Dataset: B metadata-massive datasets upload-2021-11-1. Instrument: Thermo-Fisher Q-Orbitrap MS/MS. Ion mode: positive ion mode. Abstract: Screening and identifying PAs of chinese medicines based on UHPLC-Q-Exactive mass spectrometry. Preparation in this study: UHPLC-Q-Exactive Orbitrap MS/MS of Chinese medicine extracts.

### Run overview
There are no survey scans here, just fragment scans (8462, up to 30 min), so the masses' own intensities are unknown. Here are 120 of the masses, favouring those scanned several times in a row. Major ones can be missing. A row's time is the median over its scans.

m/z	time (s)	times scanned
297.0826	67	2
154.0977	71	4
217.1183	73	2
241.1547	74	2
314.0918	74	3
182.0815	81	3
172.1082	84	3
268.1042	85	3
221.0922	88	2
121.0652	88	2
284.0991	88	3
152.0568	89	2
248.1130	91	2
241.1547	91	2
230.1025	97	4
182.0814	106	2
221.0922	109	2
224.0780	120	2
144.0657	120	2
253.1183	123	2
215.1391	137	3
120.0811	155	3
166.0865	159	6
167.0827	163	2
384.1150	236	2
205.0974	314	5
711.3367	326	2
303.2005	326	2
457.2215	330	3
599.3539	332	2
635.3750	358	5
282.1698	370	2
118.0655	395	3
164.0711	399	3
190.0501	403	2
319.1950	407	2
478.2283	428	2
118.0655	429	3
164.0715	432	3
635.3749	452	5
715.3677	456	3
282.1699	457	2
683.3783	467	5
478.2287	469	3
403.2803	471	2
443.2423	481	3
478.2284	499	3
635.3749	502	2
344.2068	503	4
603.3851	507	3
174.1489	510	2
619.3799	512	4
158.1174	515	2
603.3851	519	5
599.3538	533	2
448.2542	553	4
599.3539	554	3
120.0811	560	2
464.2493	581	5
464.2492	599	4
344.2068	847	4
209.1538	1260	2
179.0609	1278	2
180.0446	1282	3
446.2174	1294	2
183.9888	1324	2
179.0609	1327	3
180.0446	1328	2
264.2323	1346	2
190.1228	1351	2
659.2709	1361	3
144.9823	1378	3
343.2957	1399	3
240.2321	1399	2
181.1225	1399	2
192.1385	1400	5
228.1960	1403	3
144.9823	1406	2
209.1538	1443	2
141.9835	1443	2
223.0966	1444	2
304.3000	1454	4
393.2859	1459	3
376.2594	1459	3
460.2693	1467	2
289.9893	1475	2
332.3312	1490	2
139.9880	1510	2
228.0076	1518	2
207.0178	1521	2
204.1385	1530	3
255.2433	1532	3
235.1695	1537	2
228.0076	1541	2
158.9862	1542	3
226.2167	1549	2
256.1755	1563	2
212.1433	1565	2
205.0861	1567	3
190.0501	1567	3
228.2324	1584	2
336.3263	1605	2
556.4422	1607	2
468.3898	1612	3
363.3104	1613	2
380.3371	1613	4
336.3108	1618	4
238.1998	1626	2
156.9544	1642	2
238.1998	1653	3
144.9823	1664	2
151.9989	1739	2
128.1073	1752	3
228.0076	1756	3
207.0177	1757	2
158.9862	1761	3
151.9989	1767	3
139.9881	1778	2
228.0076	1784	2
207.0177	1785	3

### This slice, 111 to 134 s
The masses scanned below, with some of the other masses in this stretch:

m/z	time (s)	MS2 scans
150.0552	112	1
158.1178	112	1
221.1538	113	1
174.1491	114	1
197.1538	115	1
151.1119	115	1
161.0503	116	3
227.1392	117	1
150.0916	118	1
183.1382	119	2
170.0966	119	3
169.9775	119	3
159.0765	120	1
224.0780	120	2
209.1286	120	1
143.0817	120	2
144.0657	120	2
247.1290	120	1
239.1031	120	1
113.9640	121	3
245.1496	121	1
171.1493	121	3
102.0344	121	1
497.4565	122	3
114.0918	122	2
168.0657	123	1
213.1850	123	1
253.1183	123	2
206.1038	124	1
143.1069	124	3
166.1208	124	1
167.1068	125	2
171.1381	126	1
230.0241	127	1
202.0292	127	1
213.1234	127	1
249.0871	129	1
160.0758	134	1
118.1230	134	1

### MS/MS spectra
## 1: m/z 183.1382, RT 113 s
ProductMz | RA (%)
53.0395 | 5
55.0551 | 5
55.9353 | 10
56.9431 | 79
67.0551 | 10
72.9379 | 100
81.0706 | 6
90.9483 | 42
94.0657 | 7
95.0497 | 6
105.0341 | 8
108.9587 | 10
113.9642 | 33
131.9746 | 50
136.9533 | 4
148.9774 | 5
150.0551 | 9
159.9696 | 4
Ion formula probably C11H19O2+. The call may need more than this one scan. Some main peaks are unassigned, so the spectrum may be mixed.

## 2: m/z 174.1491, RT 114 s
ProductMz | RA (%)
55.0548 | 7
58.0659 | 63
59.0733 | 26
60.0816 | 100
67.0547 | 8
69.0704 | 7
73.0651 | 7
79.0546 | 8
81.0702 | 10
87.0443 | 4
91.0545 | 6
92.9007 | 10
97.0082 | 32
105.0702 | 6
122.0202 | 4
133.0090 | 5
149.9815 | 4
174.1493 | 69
Ion formula C9H20NO2+; adduct and structure open. Estimated probability 1.00.
Fragment ions:
174.1493 precursor
91.0545 C7H7+
87.0443 C4H7O2+ loss of C5H13N
81.0702 C6H9+
79.0546 C6H7+
73.0651 C4H9O+
69.0704 C5H9+
67.0547 C5H7+
60.0816 C3H10N+
58.0659 C3H8N+
55.0548 C4H7+

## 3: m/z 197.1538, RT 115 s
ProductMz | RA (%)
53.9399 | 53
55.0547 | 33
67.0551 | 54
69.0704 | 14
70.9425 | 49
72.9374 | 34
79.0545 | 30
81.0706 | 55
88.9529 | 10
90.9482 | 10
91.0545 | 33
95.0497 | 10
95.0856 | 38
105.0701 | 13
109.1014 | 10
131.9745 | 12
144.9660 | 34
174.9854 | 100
Ion formula C12H21O2+; adduct and structure open. Some main peaks are unassigned, so the spectrum may be mixed.

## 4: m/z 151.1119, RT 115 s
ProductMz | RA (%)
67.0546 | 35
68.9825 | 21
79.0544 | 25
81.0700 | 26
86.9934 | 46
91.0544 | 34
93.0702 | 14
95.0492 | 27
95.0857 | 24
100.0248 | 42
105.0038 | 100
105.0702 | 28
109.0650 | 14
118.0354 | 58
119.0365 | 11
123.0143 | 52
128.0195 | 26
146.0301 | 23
Ion formula C10H15O+; adduct and structure open. Some main peaks are unassigned, so the spectrum may be mixed.

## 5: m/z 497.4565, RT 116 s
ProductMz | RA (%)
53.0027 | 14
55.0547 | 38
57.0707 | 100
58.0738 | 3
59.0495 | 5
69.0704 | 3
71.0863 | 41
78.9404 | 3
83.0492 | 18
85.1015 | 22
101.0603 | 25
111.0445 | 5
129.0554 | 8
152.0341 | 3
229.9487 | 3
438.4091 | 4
Ion formula probably C31H61O4+. Estimated probability 0.81. Class: Fatty Acyls.
Fragment ions:
129.0554 C6H9O3+
111.0445 C6H7O2+
101.0603 C5H9O2+
85.1015 C6H13+
83.0492 C5H7O+
71.0863 C5H11+
59.0495 C3H7O+
57.0707 C4H9+
55.0547 C4H7+
53.0027 C3HO+

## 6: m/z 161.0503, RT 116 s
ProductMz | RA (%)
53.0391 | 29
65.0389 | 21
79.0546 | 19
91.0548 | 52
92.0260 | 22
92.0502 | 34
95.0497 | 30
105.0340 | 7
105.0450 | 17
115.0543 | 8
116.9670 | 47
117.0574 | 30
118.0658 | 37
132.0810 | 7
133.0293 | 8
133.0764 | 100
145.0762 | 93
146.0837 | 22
Formula: undetermined. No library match.

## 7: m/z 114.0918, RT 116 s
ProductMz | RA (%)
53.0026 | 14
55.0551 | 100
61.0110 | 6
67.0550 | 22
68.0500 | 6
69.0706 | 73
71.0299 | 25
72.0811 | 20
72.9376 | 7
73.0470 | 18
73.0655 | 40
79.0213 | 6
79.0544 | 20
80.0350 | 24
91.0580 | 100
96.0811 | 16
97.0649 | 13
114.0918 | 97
Ion formula C6H12NO+; adduct and structure open. Estimated probability 0.99.
Fragment ions:
114.0918 precursor
97.0649 C6H9O+ loss of NH3
96.0811 C6H10N+ loss of H2O
79.0544 C6H7+ loss of H2O + NH3
73.0655 C4H9O+ loss of C2H3N
72.0811 C4H10N+ loss of C2H2O
69.0706 C5H9+ loss of CH3NO
68.0500 C4H6N+ loss of C2H6O
67.0550 C5H7+ loss of CH5NO
55.0551 C4H7+ loss of C2H5NO
53.0026 C3HO+

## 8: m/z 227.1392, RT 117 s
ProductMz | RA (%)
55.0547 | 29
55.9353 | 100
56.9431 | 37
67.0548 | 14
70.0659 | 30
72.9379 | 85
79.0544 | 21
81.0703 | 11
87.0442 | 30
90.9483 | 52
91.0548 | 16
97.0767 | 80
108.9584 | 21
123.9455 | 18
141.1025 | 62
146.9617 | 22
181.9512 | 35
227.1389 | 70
Ion formula C11H19N2O3+; adduct and structure open. This ion alone may not settle the call. Some main peaks are unassigned, so the spectrum may be mixed.

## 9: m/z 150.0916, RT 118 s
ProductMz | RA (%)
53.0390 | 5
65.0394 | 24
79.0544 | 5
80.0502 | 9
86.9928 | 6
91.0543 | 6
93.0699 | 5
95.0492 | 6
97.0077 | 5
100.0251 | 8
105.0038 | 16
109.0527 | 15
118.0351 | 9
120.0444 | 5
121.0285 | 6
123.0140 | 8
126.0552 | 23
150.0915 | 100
Ion formula probably C9H12NO+. Estimated probability 0.73.
Fragment ions:
150.0915 precursor
120.0444 C7H6NO+ loss of C2H6
109.0527 C6H7NO+•
95.0492 C6H7O+ loss of C3H5N
93.0699 C7H9+ loss of C2H3NO
91.0543 C7H7+ loss of C2H5NO
80.0502 C5H6N+ loss of C4H6O
79.0544 C6H7+ loss of C3H5NO
65.0394 C5H5+ loss of C4H7NO
53.0390 C4H5+ loss of C5H7NO

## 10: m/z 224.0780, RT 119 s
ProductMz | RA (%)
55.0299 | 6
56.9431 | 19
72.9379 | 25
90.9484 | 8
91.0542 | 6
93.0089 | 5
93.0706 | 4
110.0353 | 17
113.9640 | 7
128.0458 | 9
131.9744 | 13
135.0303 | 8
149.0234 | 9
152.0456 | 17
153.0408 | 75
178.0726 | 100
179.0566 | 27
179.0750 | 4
Tentative: N2-Carboxyethyl-guanine (C8H9N5O3, [M+H]+), O=C(O)CCNc1nc2[nH]cnc2c(=O)[nH]1, or a close isomer.
Fragment ions:
179.0566 C7H7N4O2+ loss of CH3NO
178.0726 C7H8N5O+ loss of CH2O2
153.0408 C5H5N4O2+ loss of C3H5NO
152.0456 C6H6N3O2+ loss of C2H4N2O
135.0303 C5H3N4O+ loss of C3H7NO2
128.0458 C4H6N3O2+ loss of C4H4N2O
110.0353 C4H4N3O+

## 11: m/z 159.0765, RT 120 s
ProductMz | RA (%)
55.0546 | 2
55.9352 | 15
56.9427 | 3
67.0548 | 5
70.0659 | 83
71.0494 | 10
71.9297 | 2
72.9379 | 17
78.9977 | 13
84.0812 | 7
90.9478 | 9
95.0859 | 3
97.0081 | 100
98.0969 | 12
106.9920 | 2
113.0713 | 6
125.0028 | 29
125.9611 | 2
Ion formula probably C6H11N2O3+. Some main peaks are unassigned, so the spectrum may be mixed.

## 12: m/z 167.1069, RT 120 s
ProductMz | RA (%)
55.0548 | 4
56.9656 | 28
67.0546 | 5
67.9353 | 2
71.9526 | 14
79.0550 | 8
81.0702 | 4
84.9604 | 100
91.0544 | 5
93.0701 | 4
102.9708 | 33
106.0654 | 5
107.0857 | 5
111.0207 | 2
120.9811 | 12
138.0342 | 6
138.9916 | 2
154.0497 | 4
Ion formula probably C10H15O2+. The call may need more than this one scan. Some main peaks are unassigned, so the spectrum may be mixed.

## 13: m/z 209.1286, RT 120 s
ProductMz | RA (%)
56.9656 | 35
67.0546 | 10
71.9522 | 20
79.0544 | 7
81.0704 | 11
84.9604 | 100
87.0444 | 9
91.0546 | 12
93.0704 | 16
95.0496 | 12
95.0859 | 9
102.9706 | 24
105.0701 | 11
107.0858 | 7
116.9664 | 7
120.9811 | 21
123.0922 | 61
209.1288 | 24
Ion formula probably C11H17N2O2+. The call may need more than this one scan. Some main peaks are unassigned, so the spectrum may be mixed.

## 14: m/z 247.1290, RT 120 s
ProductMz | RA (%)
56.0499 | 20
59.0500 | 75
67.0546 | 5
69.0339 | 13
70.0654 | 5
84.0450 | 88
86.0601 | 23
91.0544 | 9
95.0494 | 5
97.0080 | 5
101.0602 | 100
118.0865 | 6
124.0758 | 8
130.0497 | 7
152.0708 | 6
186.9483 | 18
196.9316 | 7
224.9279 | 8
Ion formula C10H19N2O5+; adduct and structure open. Estimated probability 1.00. Class: Carboxylic acids and derivatives.
Fragment ions:
152.0708 C8H10NO2+
130.0497 C5H8NO3+
124.0758 C7H10NO+
118.0865 C5H12NO2+
101.0602 C5H9O2+
95.0494 C6H7O+
91.0544 C7H7+
86.0601 C4H8NO+
84.0450 C4H6NO+
70.0654 C4H8N+
69.0339 C4H5O+
67.0546 C5H7+
59.0500 C3H7O+
56.0499 C3H6N+

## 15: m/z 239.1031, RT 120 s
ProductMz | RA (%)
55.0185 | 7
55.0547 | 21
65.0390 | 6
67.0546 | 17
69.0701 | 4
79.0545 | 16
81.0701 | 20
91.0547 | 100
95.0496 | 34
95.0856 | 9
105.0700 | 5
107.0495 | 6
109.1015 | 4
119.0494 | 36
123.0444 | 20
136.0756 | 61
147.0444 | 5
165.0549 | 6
Likely Gly-Tyr, NCC(=O)NC(Cc1ccc(O)cc1)C(=O)O or a close isomer (C11H14N2O4, [M+H]+). Estimated probability 0.78. Class: Carboxylic acids and derivatives.
Fragment ions:
165.0549 C9H9O3+ loss of C2H6N2O
147.0444 C9H7O2+ loss of C2H8N2O2
136.0756 C8H10NO+
123.0444 C7H7O2+
119.0494 C8H7O+
109.1015 C8H13+
107.0495 C7H7O+
105.0700 C8H9+
95.0856 C7H11+
95.0496 C6H7O+
91.0547 C7H7+
81.0701 C6H9+
79.0545 C6H7+
69.0701 C5H9+
67.0546 C5H7+
65.0390 C5H5+
55.0547 C4H7+
55.0185 C3H3O+

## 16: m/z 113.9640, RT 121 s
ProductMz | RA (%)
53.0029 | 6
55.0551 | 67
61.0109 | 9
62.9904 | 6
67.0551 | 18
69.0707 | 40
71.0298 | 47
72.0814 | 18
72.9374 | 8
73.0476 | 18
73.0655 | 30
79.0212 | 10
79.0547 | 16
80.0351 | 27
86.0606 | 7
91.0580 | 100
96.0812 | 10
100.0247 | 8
Formula: undetermined. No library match.

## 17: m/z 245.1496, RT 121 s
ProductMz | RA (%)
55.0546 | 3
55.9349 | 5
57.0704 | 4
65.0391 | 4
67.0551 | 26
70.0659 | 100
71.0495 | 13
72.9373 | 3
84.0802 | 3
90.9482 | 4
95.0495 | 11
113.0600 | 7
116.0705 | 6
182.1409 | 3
Likely formula C11H20N2O4 ([M+H]+, ion C11H21N2O4+). Estimated probability 0.71.
Ranked candidates for C11H20N2O4 [M+H]+:
CC(=CC(=O)NCCCC(N)C(=O)O)CCO (in silico) (20%)
CC(=CC(=O)NC(CCCN)C(=O)O)CCO (in silico) (3%)
other (77%)
Fragment ions:
116.0705 C5H10NO2+
113.0600 C6H9O2+
95.0495 C6H7O+
71.0495 C4H7O+
70.0659 C4H8N+
67.0551 C5H7+
57.0704 C4H9+

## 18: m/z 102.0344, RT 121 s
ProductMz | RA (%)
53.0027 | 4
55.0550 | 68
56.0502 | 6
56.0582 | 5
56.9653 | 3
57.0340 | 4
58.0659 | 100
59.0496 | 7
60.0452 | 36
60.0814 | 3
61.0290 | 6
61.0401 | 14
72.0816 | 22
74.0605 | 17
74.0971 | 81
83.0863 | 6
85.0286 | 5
Formula: undetermined. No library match.

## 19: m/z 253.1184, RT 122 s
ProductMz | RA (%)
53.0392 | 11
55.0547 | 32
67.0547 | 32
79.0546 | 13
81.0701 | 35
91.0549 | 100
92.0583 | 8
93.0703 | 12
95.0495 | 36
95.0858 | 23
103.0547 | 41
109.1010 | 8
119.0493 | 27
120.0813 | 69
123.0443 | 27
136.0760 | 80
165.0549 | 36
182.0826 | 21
Likely formula C12H16N2O4 ([M+H]+, ion C12H17N2O4+). Estimated probability 0.96.
Ranked candidates for C12H16N2O4 [M+H]+:
CC(N)C(=O)NC(Cc1ccc(O)cc1)C(=O)O (44%)
H-Beta-Ala-Tyr-OH, NCCC(=O)NC(Cc1ccc(O)cc1)C(=O)O (5%)
other (51%)
Fragment ions:
182.0826 C9H12NO3+ loss of C3H5NO
165.0549 C9H9O3+ loss of C3H8N2O
136.0760 C8H10NO+
123.0443 C7H7O2+
120.0813 C8H10N+
119.0493 C8H7O+
109.1010 C8H13+
103.0547 C8H7+
95.0858 C7H11+
95.0495 C6H7O+
93.0703 C7H9+
91.0549 C7H7+
81.0701 C6H9+
79.0546 C6H7+
67.0547 C5H7+
55.0547 C4H7+
53.0392 C4H5+

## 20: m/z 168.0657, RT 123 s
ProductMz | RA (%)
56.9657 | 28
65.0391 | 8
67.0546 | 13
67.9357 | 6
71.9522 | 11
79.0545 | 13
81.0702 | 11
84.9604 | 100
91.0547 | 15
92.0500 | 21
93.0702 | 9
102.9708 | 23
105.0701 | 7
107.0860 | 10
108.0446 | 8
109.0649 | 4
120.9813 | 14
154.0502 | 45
Ion formula probably C8H10NO3+. Some main peaks are unassigned, so the spectrum may be mixed.

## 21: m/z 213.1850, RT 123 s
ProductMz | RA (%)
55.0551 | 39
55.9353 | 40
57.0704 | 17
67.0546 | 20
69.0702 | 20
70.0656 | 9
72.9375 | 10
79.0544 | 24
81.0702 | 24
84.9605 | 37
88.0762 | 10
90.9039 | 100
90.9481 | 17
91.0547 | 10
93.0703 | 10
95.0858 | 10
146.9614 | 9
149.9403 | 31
Likely formula C13H24O2 ([M+H]+, ion C13H25O2+). Some main peaks are unassigned, so the spectrum may be mixed.

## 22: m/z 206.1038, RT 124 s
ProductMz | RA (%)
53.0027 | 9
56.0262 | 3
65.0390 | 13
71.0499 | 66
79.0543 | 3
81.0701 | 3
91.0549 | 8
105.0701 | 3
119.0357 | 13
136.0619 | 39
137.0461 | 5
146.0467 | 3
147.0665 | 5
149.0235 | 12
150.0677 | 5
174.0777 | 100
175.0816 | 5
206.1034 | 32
Ion formula C9H12N5O+; adduct and structure open. Estimated probability 0.99.
Fragment ions:
206.1034 precursor
174.0777 C8H8N5+ loss of CH4O
147.0665 C7H7N4+ loss of C2H5NO
137.0461 C5H5N4O+ loss of C4H7N
136.0619 C5H6N5+ loss of C4H6O
119.0357 C5H3N4+ loss of C4H9NO
71.0499 C4H7O+
65.0390 C5H5+
53.0027 C3HO+

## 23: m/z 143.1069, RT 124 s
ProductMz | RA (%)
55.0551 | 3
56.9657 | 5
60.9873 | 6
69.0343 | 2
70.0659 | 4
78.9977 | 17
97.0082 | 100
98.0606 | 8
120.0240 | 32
Ion formula probably C8H15O2+. The call may need more than this one scan. Some main peaks are unassigned, so the spectrum may be mixed.

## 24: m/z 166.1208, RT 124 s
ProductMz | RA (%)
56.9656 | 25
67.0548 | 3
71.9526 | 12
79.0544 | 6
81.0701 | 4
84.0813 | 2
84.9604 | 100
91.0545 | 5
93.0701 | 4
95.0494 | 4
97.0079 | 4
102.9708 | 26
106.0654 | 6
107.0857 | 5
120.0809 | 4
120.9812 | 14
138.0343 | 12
By mass alone: 106.0654 C7H8N+, 79.0544 C6H7+. Formula: undetermined. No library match.

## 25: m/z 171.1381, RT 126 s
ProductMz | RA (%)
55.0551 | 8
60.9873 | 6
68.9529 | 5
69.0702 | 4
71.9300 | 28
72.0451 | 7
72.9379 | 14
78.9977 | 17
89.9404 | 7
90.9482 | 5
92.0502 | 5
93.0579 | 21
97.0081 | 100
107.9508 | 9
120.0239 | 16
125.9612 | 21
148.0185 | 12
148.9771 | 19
Likely formula C10H18O2 ([M+H]+, ion C10H19O2+). Some main peaks are unassigned, so the spectrum may be mixed.

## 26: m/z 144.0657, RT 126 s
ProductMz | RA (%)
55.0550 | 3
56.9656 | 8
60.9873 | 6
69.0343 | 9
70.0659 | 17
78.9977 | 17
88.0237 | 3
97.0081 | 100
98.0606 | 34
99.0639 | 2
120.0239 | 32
Likely formula C6H9NO3 ([M+H]+, ion C6H10NO3+). Some main peaks are unassigned, so the spectrum may be mixed.

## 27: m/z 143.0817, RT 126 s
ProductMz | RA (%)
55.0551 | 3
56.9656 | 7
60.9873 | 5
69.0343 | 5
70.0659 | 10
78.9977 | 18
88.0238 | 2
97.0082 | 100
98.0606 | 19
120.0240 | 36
Ion formula probably C6H11N2O2+. Some main peaks are unassigned, so the spectrum may be mixed.

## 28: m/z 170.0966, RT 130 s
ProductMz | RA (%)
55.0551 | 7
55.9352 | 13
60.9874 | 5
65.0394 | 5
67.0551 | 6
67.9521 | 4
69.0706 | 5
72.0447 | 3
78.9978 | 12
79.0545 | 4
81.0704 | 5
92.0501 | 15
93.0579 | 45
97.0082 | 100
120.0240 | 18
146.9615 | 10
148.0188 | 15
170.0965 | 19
Ion formula C12H12N+; adduct and structure open.

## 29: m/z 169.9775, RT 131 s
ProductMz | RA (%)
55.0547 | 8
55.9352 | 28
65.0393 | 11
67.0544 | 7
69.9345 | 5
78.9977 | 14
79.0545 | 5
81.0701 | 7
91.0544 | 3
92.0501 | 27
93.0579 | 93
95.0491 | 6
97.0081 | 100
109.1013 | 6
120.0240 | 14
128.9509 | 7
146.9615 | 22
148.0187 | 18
Formula: undetermined. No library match.

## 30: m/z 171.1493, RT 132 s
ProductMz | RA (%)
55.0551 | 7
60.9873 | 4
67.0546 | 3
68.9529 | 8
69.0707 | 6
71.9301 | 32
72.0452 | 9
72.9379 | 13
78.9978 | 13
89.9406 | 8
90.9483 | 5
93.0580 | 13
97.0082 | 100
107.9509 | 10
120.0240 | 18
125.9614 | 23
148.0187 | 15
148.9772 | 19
Ion formula probably C9H19N2O+. The call may need more than this one scan. Some main peaks are unassigned, so the spectrum may be mixed.

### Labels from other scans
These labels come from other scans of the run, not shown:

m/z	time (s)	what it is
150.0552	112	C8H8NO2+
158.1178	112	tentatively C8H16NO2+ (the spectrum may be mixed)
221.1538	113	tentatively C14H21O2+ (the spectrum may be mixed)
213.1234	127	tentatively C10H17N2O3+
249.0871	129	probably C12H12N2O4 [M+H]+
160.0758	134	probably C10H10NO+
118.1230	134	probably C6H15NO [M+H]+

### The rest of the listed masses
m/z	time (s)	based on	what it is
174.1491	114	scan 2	C9H20NO2+
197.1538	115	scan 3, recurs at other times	probably C12H21O2+ (the spectrum may be mixed) (perhaps background, or a peak's tail)
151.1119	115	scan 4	probably C10H15O+ (the spectrum may be mixed)
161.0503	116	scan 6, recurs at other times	no label (perhaps background, or a peak's tail)
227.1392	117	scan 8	probably C11H19N2O3+ (the spectrum may be mixed)
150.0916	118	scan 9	tentatively C9H12NO+
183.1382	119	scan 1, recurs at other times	tentatively C11H19O2+ (the spectrum may be mixed) (perhaps background, or a peak's tail)
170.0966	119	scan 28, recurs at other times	probably C12H12N+ (perhaps background, or a peak's tail)
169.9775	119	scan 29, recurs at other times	no label (perhaps background, or a peak's tail)
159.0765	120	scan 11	tentatively C6H11N2O3+ (the spectrum may be mixed)
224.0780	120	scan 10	tentatively N2-Carboxyethyl-guanine or an isomer, C8H9N5O3 [M+H]+
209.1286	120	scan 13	tentatively C11H17N2O2+ (the spectrum may be mixed)
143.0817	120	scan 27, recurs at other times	tentatively C6H11N2O2+ (the spectrum may be mixed) (perhaps background, or a peak's tail)
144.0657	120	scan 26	probably C6H9NO3 [M+H]+ (the spectrum may be mixed)
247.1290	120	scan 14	C10H19N2O5+
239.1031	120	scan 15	likely Gly-Tyr or an isomer, C11H14N2O4 [M+H]+
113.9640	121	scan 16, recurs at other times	no label (perhaps background, or a peak's tail)
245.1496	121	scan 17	probably C11H20N2O4 [M+H]+
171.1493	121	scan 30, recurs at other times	tentatively C9H19N2O+ (the spectrum may be mixed) (perhaps background, or a peak's tail)
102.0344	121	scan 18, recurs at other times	no label (perhaps background, or a peak's tail)
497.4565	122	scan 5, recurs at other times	tentatively C31H61O4+ (perhaps background, or a peak's tail)
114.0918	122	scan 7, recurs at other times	C6H12NO+ (perhaps background, or a peak's tail)
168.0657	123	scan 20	tentatively C8H10NO3+ (the spectrum may be mixed)
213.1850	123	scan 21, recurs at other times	probably C13H24O2 [M+H]+ (the spectrum may be mixed) (perhaps background, or a peak's tail)
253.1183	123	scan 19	probably C12H16N2O4 [M+H]+
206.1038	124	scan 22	C9H12N5O+
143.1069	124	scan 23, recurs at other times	tentatively C8H15O2+ (the spectrum may be mixed) (perhaps background, or a peak's tail)
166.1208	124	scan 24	no label
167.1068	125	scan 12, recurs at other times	tentatively C10H15O2+ (the spectrum may be mixed) (perhaps background, or a peak's tail)
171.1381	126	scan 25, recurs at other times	probably C10H18O2 [M+H]+ (the spectrum may be mixed) (perhaps background, or a peak's tail)
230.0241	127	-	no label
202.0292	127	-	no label